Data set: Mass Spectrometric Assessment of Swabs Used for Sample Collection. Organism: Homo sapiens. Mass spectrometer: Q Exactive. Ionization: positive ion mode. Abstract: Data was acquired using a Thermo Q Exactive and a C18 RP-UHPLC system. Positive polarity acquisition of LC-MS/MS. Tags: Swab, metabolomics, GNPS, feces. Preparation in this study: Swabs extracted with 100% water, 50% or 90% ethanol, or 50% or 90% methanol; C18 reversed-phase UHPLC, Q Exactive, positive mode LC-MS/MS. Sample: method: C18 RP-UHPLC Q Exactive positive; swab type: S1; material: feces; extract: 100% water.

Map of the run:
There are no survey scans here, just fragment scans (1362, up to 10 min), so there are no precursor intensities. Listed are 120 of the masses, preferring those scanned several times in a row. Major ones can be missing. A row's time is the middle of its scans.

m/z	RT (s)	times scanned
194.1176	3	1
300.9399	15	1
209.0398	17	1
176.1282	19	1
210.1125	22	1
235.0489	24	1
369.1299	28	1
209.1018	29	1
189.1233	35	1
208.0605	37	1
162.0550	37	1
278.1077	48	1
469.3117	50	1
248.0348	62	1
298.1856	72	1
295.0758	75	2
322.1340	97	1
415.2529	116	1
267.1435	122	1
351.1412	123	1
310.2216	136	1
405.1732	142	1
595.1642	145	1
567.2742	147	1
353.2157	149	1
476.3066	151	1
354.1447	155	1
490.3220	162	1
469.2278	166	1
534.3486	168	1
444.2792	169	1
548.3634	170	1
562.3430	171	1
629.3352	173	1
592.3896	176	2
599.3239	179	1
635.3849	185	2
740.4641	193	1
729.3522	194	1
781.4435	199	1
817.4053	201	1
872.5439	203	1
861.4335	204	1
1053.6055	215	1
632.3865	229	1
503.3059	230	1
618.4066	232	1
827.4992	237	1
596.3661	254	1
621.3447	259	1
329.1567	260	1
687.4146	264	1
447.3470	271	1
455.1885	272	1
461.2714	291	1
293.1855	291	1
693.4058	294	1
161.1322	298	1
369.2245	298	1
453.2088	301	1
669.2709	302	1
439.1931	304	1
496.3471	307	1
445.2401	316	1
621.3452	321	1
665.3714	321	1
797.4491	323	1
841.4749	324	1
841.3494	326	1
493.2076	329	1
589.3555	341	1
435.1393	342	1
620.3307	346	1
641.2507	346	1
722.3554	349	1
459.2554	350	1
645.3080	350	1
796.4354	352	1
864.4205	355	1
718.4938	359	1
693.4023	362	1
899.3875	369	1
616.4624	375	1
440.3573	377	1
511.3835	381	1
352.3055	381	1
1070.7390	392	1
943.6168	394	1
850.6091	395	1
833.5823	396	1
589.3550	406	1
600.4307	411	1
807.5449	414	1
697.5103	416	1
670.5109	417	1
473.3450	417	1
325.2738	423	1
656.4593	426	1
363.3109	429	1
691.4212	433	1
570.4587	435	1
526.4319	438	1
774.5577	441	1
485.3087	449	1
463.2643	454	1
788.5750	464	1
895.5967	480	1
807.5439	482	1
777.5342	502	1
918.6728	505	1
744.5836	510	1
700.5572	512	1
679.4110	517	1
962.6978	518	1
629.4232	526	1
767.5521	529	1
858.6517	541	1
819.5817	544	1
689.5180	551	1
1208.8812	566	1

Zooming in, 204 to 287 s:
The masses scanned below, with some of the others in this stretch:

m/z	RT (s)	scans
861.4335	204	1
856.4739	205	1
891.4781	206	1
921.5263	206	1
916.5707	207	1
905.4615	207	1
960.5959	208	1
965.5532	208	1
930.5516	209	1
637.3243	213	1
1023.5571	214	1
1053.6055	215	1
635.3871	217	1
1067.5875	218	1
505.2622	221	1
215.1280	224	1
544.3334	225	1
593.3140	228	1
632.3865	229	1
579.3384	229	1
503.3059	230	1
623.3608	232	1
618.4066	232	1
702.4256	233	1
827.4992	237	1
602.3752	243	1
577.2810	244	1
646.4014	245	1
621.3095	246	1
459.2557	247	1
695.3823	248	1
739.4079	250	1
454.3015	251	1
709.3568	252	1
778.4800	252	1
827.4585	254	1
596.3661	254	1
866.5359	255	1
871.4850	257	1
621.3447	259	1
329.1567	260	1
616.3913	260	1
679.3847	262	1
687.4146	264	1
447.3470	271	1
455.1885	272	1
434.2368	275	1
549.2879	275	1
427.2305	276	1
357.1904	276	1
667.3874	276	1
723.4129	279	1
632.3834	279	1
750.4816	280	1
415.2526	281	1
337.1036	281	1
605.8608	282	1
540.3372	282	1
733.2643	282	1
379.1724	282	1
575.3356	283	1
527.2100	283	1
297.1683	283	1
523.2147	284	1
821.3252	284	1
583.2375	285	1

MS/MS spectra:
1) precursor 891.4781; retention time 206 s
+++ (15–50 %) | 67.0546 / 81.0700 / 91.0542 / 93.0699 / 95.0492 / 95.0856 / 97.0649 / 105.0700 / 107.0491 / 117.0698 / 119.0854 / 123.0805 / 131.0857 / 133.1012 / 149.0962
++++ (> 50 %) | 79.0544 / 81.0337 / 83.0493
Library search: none. Formula: undetermined. Fragments with one fitting formula: 149.0962 C10H13O+, 131.0857 C10H11+, 123.0805 C8H11O+, 119.0854 C9H11+, 117.0698 C9H9+, 107.0491 C7H7O+, 105.0700 C8H9+, 97.0649 C6H9O+, 95.0856 C7H11+, 95.0492 C6H7O+, 93.0699 C7H9+, 91.0542 C7H7+, 83.0493 C5H7O+, 81.0700 C6H9+, 81.0337 C5H5O+, 79.0544 C6H7+, 67.0546 C5H7+. Often a marker: 91.0542 (benzyl or tropylium); isomers are possible.

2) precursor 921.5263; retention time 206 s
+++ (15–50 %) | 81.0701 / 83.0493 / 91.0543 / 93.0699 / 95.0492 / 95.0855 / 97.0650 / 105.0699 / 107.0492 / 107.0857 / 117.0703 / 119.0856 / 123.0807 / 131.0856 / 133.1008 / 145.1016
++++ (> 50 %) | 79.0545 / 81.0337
[M+Na]+ of C40H82O21; best candidate, uncertain: OCCOCCOCCOCCOCCOCCOCCOCCOCCOCCOCCOCCOCCOCCOCCOCCOCCOCCOCCOCCO. Another ion of the same compound would help confirm this.
Peaks:
79.0545 C6H7+
81.0337 C5H5O+
81.0701 C6H9+
83.0493 C5H7O+
91.0543 C7H7+
93.0699 C7H9+
95.0492 C6H7O+
95.0855 C7H11+
97.0650 C6H9O+
105.0699 C8H9+
107.0492 C7H7O+
107.0857 C8H11+
117.0703 C9H9+
119.0856 C9H11+
123.0807 C8H11O+
131.0856 C10H11+
145.1016 C11H13+

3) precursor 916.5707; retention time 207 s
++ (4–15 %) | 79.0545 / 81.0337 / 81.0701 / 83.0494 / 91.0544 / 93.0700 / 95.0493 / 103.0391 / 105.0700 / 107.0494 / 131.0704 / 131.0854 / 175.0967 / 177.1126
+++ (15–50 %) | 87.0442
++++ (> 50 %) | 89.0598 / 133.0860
Comes out with scan 2, and the two masses fit one molecule, C40H82O21, as [M+Na]+ there and [M+NH4]+ here. [M+NH4]+ of C40H82O21, probably OCCOCCOCCOCCOCCOCCOCCOCCOCCOCCOCCOCCOCCOCCOCCOCCOCCOCCOCCOCCO. This scan alone may not settle the call.
Peaks:
79.0545 C6H7+
81.0337 C5H5O+
81.0701 C6H9+
83.0494 C5H7O+
87.0442 C4H7O2+
89.0598 C4H9O2+
91.0544 C7H7+
93.0700 C7H9+
95.0493 C6H7O+
103.0391 C4H7O3+
105.0700 C8H9+
107.0494 C7H7O+
131.0704 C6H11O3+
131.0854 C10H11+
175.0967 C8H15O4+
Possible structures for C40H82O21 [M+NH4]+ (probability):
OCCOCCOCCOCCOCCOCCOCCOCCOCCOCCOCCOCCOCCOCCOCCOCCOCCOCCOCCOCCO 71%
other 29%

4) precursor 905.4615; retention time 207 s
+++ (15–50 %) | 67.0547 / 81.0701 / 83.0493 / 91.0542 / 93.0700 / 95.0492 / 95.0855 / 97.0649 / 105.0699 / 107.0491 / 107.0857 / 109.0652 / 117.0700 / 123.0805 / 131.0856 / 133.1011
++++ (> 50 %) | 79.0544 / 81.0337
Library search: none. Formula: undetermined. Fragments with one fitting formula: 131.0856 C10H11+, 123.0805 C8H11O+, 117.0700 C9H9+, 109.0652 C7H9O+, 107.0857 C8H11+, 107.0491 C7H7O+, 105.0699 C8H9+, 97.0649 C6H9O+, 95.0855 C7H11+, 95.0492 C6H7O+, 93.0700 C7H9+, 91.0542 C7H7+, 83.0493 C5H7O+, 81.0701 C6H9+, 81.0337 C5H5O+, 79.0544 C6H7+, 67.0547 C5H7+. Often a marker: 91.0542 (benzyl or tropylium); isomers are possible.

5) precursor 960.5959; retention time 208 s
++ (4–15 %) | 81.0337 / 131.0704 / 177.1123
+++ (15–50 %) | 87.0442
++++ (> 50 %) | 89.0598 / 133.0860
[M+NH4]+ of C42H86O22, probably OCCOCCOCCOCCOCCOCCOCCOCCOCCOCCOCCOCCOCCOCCOCCOCCOCCOCCOCCOCCOCCO. This scan alone may not settle the call.
Peaks:
81.0337 C5H5O+
87.0442 C4H7O2+
89.0598 C4H9O2+
131.0704 C6H11O3+
Possible structures for C42H86O22 [M+NH4]+ (probability):
OCCOCCOCCOCCOCCOCCOCCOCCOCCOCCOCCOCCOCCOCCOCCOCCOCCOCCOCCOCCOCCO 71%
other 29%

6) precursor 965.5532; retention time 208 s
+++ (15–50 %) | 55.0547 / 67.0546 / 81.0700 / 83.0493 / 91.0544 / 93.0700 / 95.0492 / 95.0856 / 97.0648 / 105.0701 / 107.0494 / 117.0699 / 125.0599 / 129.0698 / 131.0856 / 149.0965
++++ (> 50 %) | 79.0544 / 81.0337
Appears at about the same time as scan 5, and together they fit one molecule, C42H86O22, as [M+NH4]+ there and [M+Na]+ here. So this ion is probably C42H86NaO22+.
Peaks:
55.0547 C4H7+
67.0546 C5H7+
79.0544 C6H7+
81.0337 C5H5O+
81.0700 C6H9+
83.0493 C5H7O+
91.0544 C7H7+
93.0700 C7H9+
95.0492 C6H7O+
95.0856 C7H11+
97.0648 C6H9O+
105.0701 C8H9+
107.0494 C7H7O+
117.0699 C9H9+
125.0599 C7H9O2+
129.0698 C10H9+
131.0856 C10H11+
149.0965 C10H13O+

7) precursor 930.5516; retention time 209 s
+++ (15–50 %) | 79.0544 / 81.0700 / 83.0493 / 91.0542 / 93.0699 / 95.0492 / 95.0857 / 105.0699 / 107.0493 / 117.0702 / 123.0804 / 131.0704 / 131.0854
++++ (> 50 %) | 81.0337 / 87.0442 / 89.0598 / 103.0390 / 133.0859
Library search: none. Formula: undetermined. Fragments with one fitting formula: 131.0854 C10H11+, 131.0704 C6H11O3+, 123.0804 C8H11O+, 117.0702 C9H9+, 107.0493 C7H7O+, 105.0699 C8H9+, 103.0390 C4H7O3+, 95.0857 C7H11+, 95.0492 C6H7O+, 93.0699 C7H9+, 91.0542 C7H7+, 89.0598 C4H9O2+, 87.0442 C4H7O2+, 83.0493 C5H7O+, 81.0700 C6H9+, 81.0337 C5H5O+, 79.0544 C6H7+. Often a marker: 91.0542 (benzyl or tropylium), 89.0598 (polyethylene glycol unit); isomers are possible.

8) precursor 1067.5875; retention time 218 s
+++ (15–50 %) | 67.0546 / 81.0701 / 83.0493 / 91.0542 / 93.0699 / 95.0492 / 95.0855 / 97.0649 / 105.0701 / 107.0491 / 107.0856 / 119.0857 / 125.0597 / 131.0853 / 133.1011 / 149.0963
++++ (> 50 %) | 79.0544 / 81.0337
Best ion formula, uncertain: C57H88NaO17+. Another ion of the same compound would help confirm this.
Peaks:
67.0546 C5H7+
79.0544 C6H7+
81.0337 C5H5O+
81.0701 C6H9+
83.0493 C5H7O+
91.0542 C7H7+
93.0699 C7H9+
95.0492 C6H7O+
95.0855 C7H11+
97.0649 C6H9O+
105.0701 C8H9+
107.0491 C7H7O+
107.0856 C8H11+
119.0857 C9H11+
125.0597 C7H9O2+
131.0853 C10H11+
149.0963 C10H13O+

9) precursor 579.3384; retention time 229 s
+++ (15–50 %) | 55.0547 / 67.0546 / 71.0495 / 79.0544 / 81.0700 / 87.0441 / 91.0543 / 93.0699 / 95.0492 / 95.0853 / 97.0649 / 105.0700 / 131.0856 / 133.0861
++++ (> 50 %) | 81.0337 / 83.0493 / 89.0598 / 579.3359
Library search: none. Formula candidates: C28H51O12+, score 0.56. If right, neutral C28H50O12, [M+H]+. Under C28H51O12+: fragment formulas: 131.0856 C10H11+, 105.0700 C8H9+, 97.0649 C6H9O+, 95.0853 C7H11+, 95.0492 C6H7O+, 93.0699 C7H9+, 91.0543 C7H7+, 89.0598 C4H9O2+, 87.0441 C4H7O2+, 83.0493 C5H7O+, 81.0700 C6H9+, 81.0337 C5H5O+, 79.0544 C6H7+, 71.0495 C4H7O+, 67.0546 C5H7+, 55.0547 C4H7+.

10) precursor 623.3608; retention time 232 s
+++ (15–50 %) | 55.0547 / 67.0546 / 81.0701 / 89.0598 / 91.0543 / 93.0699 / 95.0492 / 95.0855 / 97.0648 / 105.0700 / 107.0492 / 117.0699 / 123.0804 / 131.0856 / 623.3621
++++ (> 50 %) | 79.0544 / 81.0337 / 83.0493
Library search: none. Formula candidates: C30H55O13+, score 0.25. Fragments with one fitting formula: 131.0856 C10H11+, 123.0804 C8H11O+, 117.0699 C9H9+, 107.0492 C7H7O+, 105.0700 C8H9+, 97.0648 C6H9O+, 95.0855 C7H11+, 95.0492 C6H7O+, 93.0699 C7H9+, 91.0543 C7H7+, 89.0598 C4H9O2+, 83.0493 C5H7O+, 81.0701 C6H9+, 81.0337 C5H5O+, 79.0544 C6H7+, 67.0546 C5H7+, 55.0547 C4H7+. Often a marker: 91.0543 (benzyl or tropylium), 89.0598 (polyethylene glycol unit); isomers are possible.

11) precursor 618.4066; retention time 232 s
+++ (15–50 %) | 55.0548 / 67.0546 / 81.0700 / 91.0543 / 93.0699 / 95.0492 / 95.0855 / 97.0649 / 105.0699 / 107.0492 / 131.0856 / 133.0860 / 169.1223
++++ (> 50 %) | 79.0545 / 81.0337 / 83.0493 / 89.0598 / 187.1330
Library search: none. Formula candidates: C28H60NO13+, score 0.19. Fragments with one fitting formula: 169.1223 C10H17O2+, 131.0856 C10H11+, 107.0492 C7H7O+, 105.0699 C8H9+, 97.0649 C6H9O+, 95.0855 C7H11+, 95.0492 C6H7O+, 93.0699 C7H9+, 91.0543 C7H7+, 89.0598 C4H9O2+, 83.0493 C5H7O+, 81.0700 C6H9+, 81.0337 C5H5O+, 79.0545 C6H7+, 67.0546 C5H7+, 55.0548 C4H7+. Often a marker: 91.0543 (benzyl or tropylium), 89.0598 (polyethylene glycol unit); isomers are possible.

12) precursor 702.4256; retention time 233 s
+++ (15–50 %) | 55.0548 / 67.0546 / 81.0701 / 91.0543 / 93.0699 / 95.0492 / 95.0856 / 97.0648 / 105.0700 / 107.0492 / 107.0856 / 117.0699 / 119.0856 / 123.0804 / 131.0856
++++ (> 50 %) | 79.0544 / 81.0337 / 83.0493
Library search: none. Formula candidates: C32H64NO15+, score 0.43. Fragments with one fitting formula: 131.0856 C10H11+, 123.0804 C8H11O+, 119.0856 C9H11+, 117.0699 C9H9+, 107.0856 C8H11+, 107.0492 C7H7O+, 105.0700 C8H9+, 97.0648 C6H9O+, 95.0856 C7H11+, 95.0492 C6H7O+, 93.0699 C7H9+, 91.0543 C7H7+, 83.0493 C5H7O+, 81.0701 C6H9+, 81.0337 C5H5O+, 79.0544 C6H7+, 67.0546 C5H7+, 55.0548 C4H7+. Often a marker: 91.0543 (benzyl or tropylium); isomers are possible.

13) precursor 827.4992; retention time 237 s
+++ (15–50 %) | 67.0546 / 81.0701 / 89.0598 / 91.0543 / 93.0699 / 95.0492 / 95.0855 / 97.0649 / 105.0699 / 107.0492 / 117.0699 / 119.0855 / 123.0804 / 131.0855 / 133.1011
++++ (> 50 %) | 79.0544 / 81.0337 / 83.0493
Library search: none. Formula: undetermined. Fragments with one fitting formula: 131.0855 C10H11+, 123.0804 C8H11O+, 119.0855 C9H11+, 117.0699 C9H9+, 107.0492 C7H7O+, 105.0699 C8H9+, 97.0649 C6H9O+, 95.0855 C7H11+, 95.0492 C6H7O+, 93.0699 C7H9+, 91.0543 C7H7+, 89.0598 C4H9O2+, 83.0493 C5H7O+, 81.0701 C6H9+, 81.0337 C5H5O+, 79.0544 C6H7+, 67.0546 C5H7+. Often a marker: 91.0543 (benzyl or tropylium), 89.0598 (polyethylene glycol unit); isomers are possible.

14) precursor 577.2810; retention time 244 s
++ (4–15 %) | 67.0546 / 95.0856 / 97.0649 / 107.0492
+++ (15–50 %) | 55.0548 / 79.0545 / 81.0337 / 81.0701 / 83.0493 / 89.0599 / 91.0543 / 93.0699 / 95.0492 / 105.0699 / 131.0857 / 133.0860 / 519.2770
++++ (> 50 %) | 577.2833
Ion C25H46NaO13+, likely [M+Na]+ of C25H46O13; structure open. Another ion of the same compound would help confirm this.
Peaks:
55.0548 C4H7+
67.0546 C5H7+
79.0545 C6H7+
81.0337 C5H5O+
81.0701 C6H9+
83.0493 C5H7O+
89.0599 C4H9O2+
91.0543 C7H7+
93.0699 C7H9+
95.0492 C6H7O+
95.0856 C7H11+
97.0649 C6H9O+
105.0699 C8H9+
107.0492 C7H7O+
131.0857 C10H11+
519.2770 C23H44NaO11+
577.2833 C25H46NaO13+ precursor

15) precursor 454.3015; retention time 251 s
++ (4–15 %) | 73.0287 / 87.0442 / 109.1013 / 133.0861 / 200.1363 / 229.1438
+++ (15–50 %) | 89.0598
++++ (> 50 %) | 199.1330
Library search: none. Formula candidates: C21H44NO9+, score 0.54. If right, neutral C21H40O9, [M+NH4]+. Under C21H44NO9+: fragment formulas: 229.1438 C12H21O4+, 199.1330 C11H19O3+, 109.1013 C8H13+, 89.0598 C4H9O2+, 87.0442 C4H7O2+, 73.0287 C3H5O2+.

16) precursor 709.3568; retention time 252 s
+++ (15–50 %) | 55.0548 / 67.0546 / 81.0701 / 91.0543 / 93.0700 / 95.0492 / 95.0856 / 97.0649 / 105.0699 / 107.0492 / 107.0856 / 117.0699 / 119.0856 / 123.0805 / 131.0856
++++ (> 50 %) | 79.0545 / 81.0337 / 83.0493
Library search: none. Formula candidates: C40H53O11+, score 0.61. If right, neutral C40H52O11, [M+H]+. Under C40H53O11+: peaks explained: 131.0856 C10H11+, 123.0805 C8H11O+, 119.0856 C9H11+, 117.0699 C9H9+, 107.0856 C8H11+, 107.0492 C7H7O+, 105.0699 C8H9+, 97.0649 C6H9O+, 95.0856 C7H11+, 95.0492 C6H7O+, 93.0700 C7H9+, 91.0543 C7H7+, 83.0493 C5H7O+, 81.0701 C6H9+, 81.0337 C5H5O+, 79.0545 C6H7+, 67.0546 C5H7+, 55.0548 C4H7+.

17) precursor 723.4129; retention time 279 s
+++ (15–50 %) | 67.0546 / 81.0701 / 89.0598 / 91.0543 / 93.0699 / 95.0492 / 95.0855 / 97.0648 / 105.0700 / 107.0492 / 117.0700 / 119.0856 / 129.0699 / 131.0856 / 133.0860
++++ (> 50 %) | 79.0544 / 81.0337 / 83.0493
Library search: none. Formula candidates: C35H63O15+, score 0.22. Fragments with one fitting formula: 131.0856 C10H11+, 129.0699 C10H9+, 119.0856 C9H11+, 117.0700 C9H9+, 107.0492 C7H7O+, 105.0700 C8H9+, 97.0648 C6H9O+, 95.0855 C7H11+, 95.0492 C6H7O+, 93.0699 C7H9+, 91.0543 C7H7+, 89.0598 C4H9O2+, 83.0493 C5H7O+, 81.0701 C6H9+, 81.0337 C5H5O+, 79.0544 C6H7+, 67.0546 C5H7+. Often a marker: 91.0543 (benzyl or tropylium), 89.0598 (polyethylene glycol unit); isomers are possible.

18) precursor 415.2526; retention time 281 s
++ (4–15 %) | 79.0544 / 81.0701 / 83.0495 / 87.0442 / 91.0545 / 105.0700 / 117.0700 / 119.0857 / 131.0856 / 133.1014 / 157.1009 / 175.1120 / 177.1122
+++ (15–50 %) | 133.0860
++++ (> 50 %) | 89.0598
Likely Nonaethylene glycol, OCCOCCOCCOCCOCCOCCOCCOCCOCCO or a close isomer (C18H38O10, [M+H]+). Class: Organooxygen compounds.
Peaks:
79.0544 C6H7+
81.0701 C6H9+
83.0495 C5H7O+
87.0442 C4H7O2+
89.0598 C4H9O2+
91.0545 C7H7+
105.0700 C8H9+
117.0700 C9H9+
119.0857 C9H11+
131.0856 C10H11+
157.1009 C12H13+
175.1120 C12H15O+
Possible structures for C18H38O10 [M+H]+ (probability):
Nonaethylene glycol, OCCOCCOCCOCCOCCOCCOCCOCCOCCO 43%
other 57%

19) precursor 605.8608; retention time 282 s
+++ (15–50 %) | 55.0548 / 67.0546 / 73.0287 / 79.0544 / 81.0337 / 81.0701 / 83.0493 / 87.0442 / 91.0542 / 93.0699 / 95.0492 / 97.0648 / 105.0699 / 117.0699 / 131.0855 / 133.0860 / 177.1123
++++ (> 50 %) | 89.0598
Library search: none. Formula: undetermined. Fragments with one fitting formula: 131.0855 C10H11+, 117.0699 C9H9+, 105.0699 C8H9+, 97.0648 C6H9O+, 95.0492 C6H7O+, 93.0699 C7H9+, 91.0542 C7H7+, 89.0598 C4H9O2+, 87.0442 C4H7O2+, 83.0493 C5H7O+, 81.0701 C6H9+, 81.0337 C5H5O+, 79.0544 C6H7+, 73.0287 C3H5O2+, 67.0546 C5H7+, 55.0548 C4H7+. Often a marker: 91.0542 (benzyl or tropylium), 89.0598 (polyethylene glycol unit); isomers are possible.

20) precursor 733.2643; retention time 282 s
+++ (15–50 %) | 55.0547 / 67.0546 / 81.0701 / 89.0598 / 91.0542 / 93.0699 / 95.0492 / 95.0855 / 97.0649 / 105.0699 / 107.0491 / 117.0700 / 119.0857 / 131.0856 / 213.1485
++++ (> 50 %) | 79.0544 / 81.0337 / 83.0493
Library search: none. Formula candidates: C43H41O11+, score 0.52. If right, neutral C43H40O11, [M+H]+. Under C43H41O11+: fragment formulas: 213.1485 C12H21O3+, 131.0856 C10H11+, 119.0857 C9H11+, 117.0700 C9H9+, 107.0491 C7H7O+, 105.0699 C8H9+, 97.0649 C6H9O+, 95.0855 C7H11+, 95.0492 C6H7O+, 93.0699 C7H9+, 91.0542 C7H7+, 83.0493 C5H7O+, 81.0701 C6H9+, 81.0337 C5H5O+, 79.0544 C6H7+, 67.0546 C5H7+, 55.0547 C4H7+.

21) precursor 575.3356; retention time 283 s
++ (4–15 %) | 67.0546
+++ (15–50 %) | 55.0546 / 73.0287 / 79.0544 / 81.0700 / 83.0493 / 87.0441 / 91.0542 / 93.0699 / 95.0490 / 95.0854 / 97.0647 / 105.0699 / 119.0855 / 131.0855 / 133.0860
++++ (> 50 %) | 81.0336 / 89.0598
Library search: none. Formula: undetermined. Fragments with one fitting formula: 131.0855 C10H11+, 119.0855 C9H11+, 105.0699 C8H9+, 97.0647 C6H9O+, 95.0854 C7H11+, 95.0490 C6H7O+, 93.0699 C7H9+, 91.0542 C7H7+, 89.0598 C4H9O2+, 87.0441 C4H7O2+, 83.0493 C5H7O+, 81.0700 C6H9+, 81.0336 C5H5O+, 79.0544 C6H7+, 73.0287 C3H5O2+, 67.0546 C5H7+, 55.0546 C4H7+. Often a marker: 91.0542 (benzyl or tropylium), 89.0598 (polyethylene glycol unit); isomers are possible.

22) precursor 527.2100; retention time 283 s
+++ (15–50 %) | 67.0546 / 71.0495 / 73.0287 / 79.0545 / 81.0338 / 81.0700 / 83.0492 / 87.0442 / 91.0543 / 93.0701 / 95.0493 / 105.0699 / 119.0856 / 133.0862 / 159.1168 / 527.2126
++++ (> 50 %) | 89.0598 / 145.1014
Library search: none. Formula candidates: C25H35O12+, score 0.31; C29H35O7S+, score 0.11. Fragments with one fitting formula: 159.1168 C12H15+, 145.1014 C11H13+, 119.0856 C9H11+, 105.0699 C8H9+, 95.0493 C6H7O+, 93.0701 C7H9+, 91.0543 C7H7+, 89.0598 C4H9O2+, 87.0442 C4H7O2+, 83.0492 C5H7O+, 81.0700 C6H9+, 81.0338 C5H5O+, 79.0545 C6H7+, 73.0287 C3H5O2+, 71.0495 C4H7O+, 67.0546 C5H7+. Often a marker: 91.0543 (benzyl or tropylium), 89.0598 (polyethylene glycol unit); isomers are possible.

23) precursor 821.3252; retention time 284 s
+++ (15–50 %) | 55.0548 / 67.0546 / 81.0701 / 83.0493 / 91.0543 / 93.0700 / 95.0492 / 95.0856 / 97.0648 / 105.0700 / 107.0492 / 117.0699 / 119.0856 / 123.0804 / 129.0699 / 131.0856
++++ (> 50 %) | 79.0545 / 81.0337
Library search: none. Formula: undetermined. Fragments with one fitting formula: 131.0856 C10H11+, 129.0699 C10H9+, 123.0804 C8H11O+, 119.0856 C9H11+, 117.0699 C9H9+, 107.0492 C7H7O+, 105.0700 C8H9+, 97.0648 C6H9O+, 95.0856 C7H11+, 95.0492 C6H7O+, 93.0700 C7H9+, 91.0543 C7H7+, 83.0493 C5H7O+, 81.0701 C6H9+, 81.0337 C5H5O+, 79.0545 C6H7+, 67.0546 C5H7+, 55.0548 C4H7+. Often a marker: 91.0543 (benzyl or tropylium); isomers are possible.

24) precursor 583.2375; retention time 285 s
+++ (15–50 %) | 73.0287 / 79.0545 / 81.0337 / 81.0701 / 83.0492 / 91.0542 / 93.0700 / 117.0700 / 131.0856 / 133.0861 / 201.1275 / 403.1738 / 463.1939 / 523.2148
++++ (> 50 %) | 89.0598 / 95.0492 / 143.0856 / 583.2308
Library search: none. Formula candidates: C26H40NaO13+, score 0.12. Neutral losses: C6H12O6 to 403.1738. Fragments with one fitting formula: 143.0856 C11H11+, 131.0856 C10H11+, 117.0700 C9H9+, 95.0492 C6H7O+, 93.0700 C7H9+, 91.0542 C7H7+, 89.0598 C4H9O2+, 83.0492 C5H7O+, 81.0701 C6H9+, 81.0337 C5H5O+, 79.0545 C6H7+, 73.0287 C3H5O2+. Often a marker: 91.0542 (benzyl or tropylium), 89.0598 (polyethylene glycol unit); isomers are possible.

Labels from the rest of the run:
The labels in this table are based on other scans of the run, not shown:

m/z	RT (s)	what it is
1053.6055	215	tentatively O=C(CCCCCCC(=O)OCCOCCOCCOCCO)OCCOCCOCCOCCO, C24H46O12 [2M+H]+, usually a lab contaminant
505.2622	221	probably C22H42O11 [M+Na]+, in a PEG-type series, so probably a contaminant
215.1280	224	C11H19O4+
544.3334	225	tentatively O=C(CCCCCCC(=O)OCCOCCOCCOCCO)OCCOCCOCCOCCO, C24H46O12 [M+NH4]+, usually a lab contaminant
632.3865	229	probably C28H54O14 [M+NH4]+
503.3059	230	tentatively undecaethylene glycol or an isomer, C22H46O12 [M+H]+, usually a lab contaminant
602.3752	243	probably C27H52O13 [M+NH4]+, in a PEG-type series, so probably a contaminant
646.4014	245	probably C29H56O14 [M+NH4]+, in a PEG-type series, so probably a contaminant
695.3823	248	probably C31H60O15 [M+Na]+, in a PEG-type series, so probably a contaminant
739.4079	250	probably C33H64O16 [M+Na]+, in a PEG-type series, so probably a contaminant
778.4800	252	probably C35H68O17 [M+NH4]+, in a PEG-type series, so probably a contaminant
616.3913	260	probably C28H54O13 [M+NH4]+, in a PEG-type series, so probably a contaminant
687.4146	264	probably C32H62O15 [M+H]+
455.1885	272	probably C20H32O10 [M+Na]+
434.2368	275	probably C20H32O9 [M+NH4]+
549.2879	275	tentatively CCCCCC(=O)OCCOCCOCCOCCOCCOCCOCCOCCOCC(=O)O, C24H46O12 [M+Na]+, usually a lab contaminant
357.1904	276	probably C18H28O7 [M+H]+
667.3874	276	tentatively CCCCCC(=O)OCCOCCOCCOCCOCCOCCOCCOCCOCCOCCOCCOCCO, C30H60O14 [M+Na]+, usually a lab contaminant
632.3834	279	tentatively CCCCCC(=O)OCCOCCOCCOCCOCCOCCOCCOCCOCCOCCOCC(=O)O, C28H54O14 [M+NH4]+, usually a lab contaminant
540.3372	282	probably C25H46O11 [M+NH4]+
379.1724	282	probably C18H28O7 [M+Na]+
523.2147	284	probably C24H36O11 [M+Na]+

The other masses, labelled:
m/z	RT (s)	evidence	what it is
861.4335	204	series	likely an ethoxylated polymer, one of a series 44.026 Da apart in neutral mass
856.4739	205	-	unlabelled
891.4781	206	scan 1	unlabelled
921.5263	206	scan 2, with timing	probably [M+Na]+ of the molecule that gives 916.5707 (C40H82O21), usually a lab contaminant
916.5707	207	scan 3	likely OCCOCCOCCOCCOCCOCCOCCOCCOCCOCCOCCOCCOCCOCCOCCOCCOCCOCCOCCOCCO, C40H82O21 [M+NH4]+, usually a lab contaminant
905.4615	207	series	likely an ethoxylated polymer, one of a series 44.026 Da apart in neutral mass
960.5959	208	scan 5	likely OCCOCCOCCOCCOCCOCCOCCOCCOCCOCCOCCOCCOCCOCCOCCOCCOCCOCCOCCOCCOCCO, C42H86O22 [M+NH4]+, usually a lab contaminant
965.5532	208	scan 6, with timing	probably [M+Na]+ of the molecule that gives 960.5959 (C42H86O22), usually a lab contaminant
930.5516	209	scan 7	unlabelled
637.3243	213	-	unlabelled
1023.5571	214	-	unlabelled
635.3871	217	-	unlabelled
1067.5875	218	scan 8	tentatively C57H88NaO17+
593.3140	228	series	likely an ethoxylated polymer, one of a series 44.026 Da apart in neutral mass
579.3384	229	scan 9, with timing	probably [M+H-2H2O]+ of the molecule that gives 632.3865 (C28H54O14)
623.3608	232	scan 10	unlabelled
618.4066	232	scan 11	unlabelled
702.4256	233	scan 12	unlabelled
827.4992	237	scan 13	unlabelled
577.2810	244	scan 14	probably C25H46O13 [M+Na]+
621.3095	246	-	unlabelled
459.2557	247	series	likely an ethoxylated polymer, one of a series 44.026 Da apart in neutral mass
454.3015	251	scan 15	unlabelled
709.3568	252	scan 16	unlabelled
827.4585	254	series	likely an ethoxylated polymer, one of a series 44.026 Da apart in neutral mass
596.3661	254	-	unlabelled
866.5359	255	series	likely an ethoxylated polymer, one of a series 44.026 Da apart in neutral mass
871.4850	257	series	likely an ethoxylated polymer, one of a series 44.026 Da apart in neutral mass
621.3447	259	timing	probably [M+Na]+ of the molecule that gives 616.3913 (C28H54O13), in a PEG-type series, so probably a contaminant
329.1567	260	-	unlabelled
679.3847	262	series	likely an ethoxylated polymer, one of a series 44.026 Da apart in neutral mass
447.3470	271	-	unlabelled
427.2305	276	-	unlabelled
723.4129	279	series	likely an ethoxylated polymer, one of a series 44.026 Da apart in neutral mass
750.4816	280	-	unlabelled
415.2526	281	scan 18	likely Nonaethylene glycol or an isomer, C18H38O10 [M+H]+, usually a lab contaminant
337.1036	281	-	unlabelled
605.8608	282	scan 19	unlabelled
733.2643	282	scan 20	unlabelled
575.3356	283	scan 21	unlabelled
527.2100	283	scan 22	unlabelled
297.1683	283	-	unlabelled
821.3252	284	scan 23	unlabelled
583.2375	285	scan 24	unlabelled

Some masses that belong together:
- At 207 s, 2 masses probably come from one molecule, likely OCCOCCOCCOCCOCCOCCOCCOCCOCCOCCOCCOCCOCCOCCOCCOCCOCCOCCOCCOCCO (C40H82O21), usually a lab contaminant: 916.5707 [M+NH4]+ and 921.5263 [M+Na]+.
- At 208 s, 2 masses probably come from one molecule, likely OCCOCCOCCOCCOCCOCCOCCOCCOCCOCCOCCOCCOCCOCCOCCOCCOCCOCCOCCOCCOCCO (C42H86O22), usually a lab contaminant: 960.5959 [M+NH4]+ and 965.5532 [M+Na]+.
- At 229 s, 2 masses probably come from one molecule, C28H54O14: 632.3865 [M+NH4]+ and 579.3384 [M+H-2H2O]+.
- At 260 s, 2 masses probably come from one molecule, C28H54O13, in a PEG-type series, so probably a contaminant: 616.3913 [M+NH4]+ and 621.3447 [M+Na]+.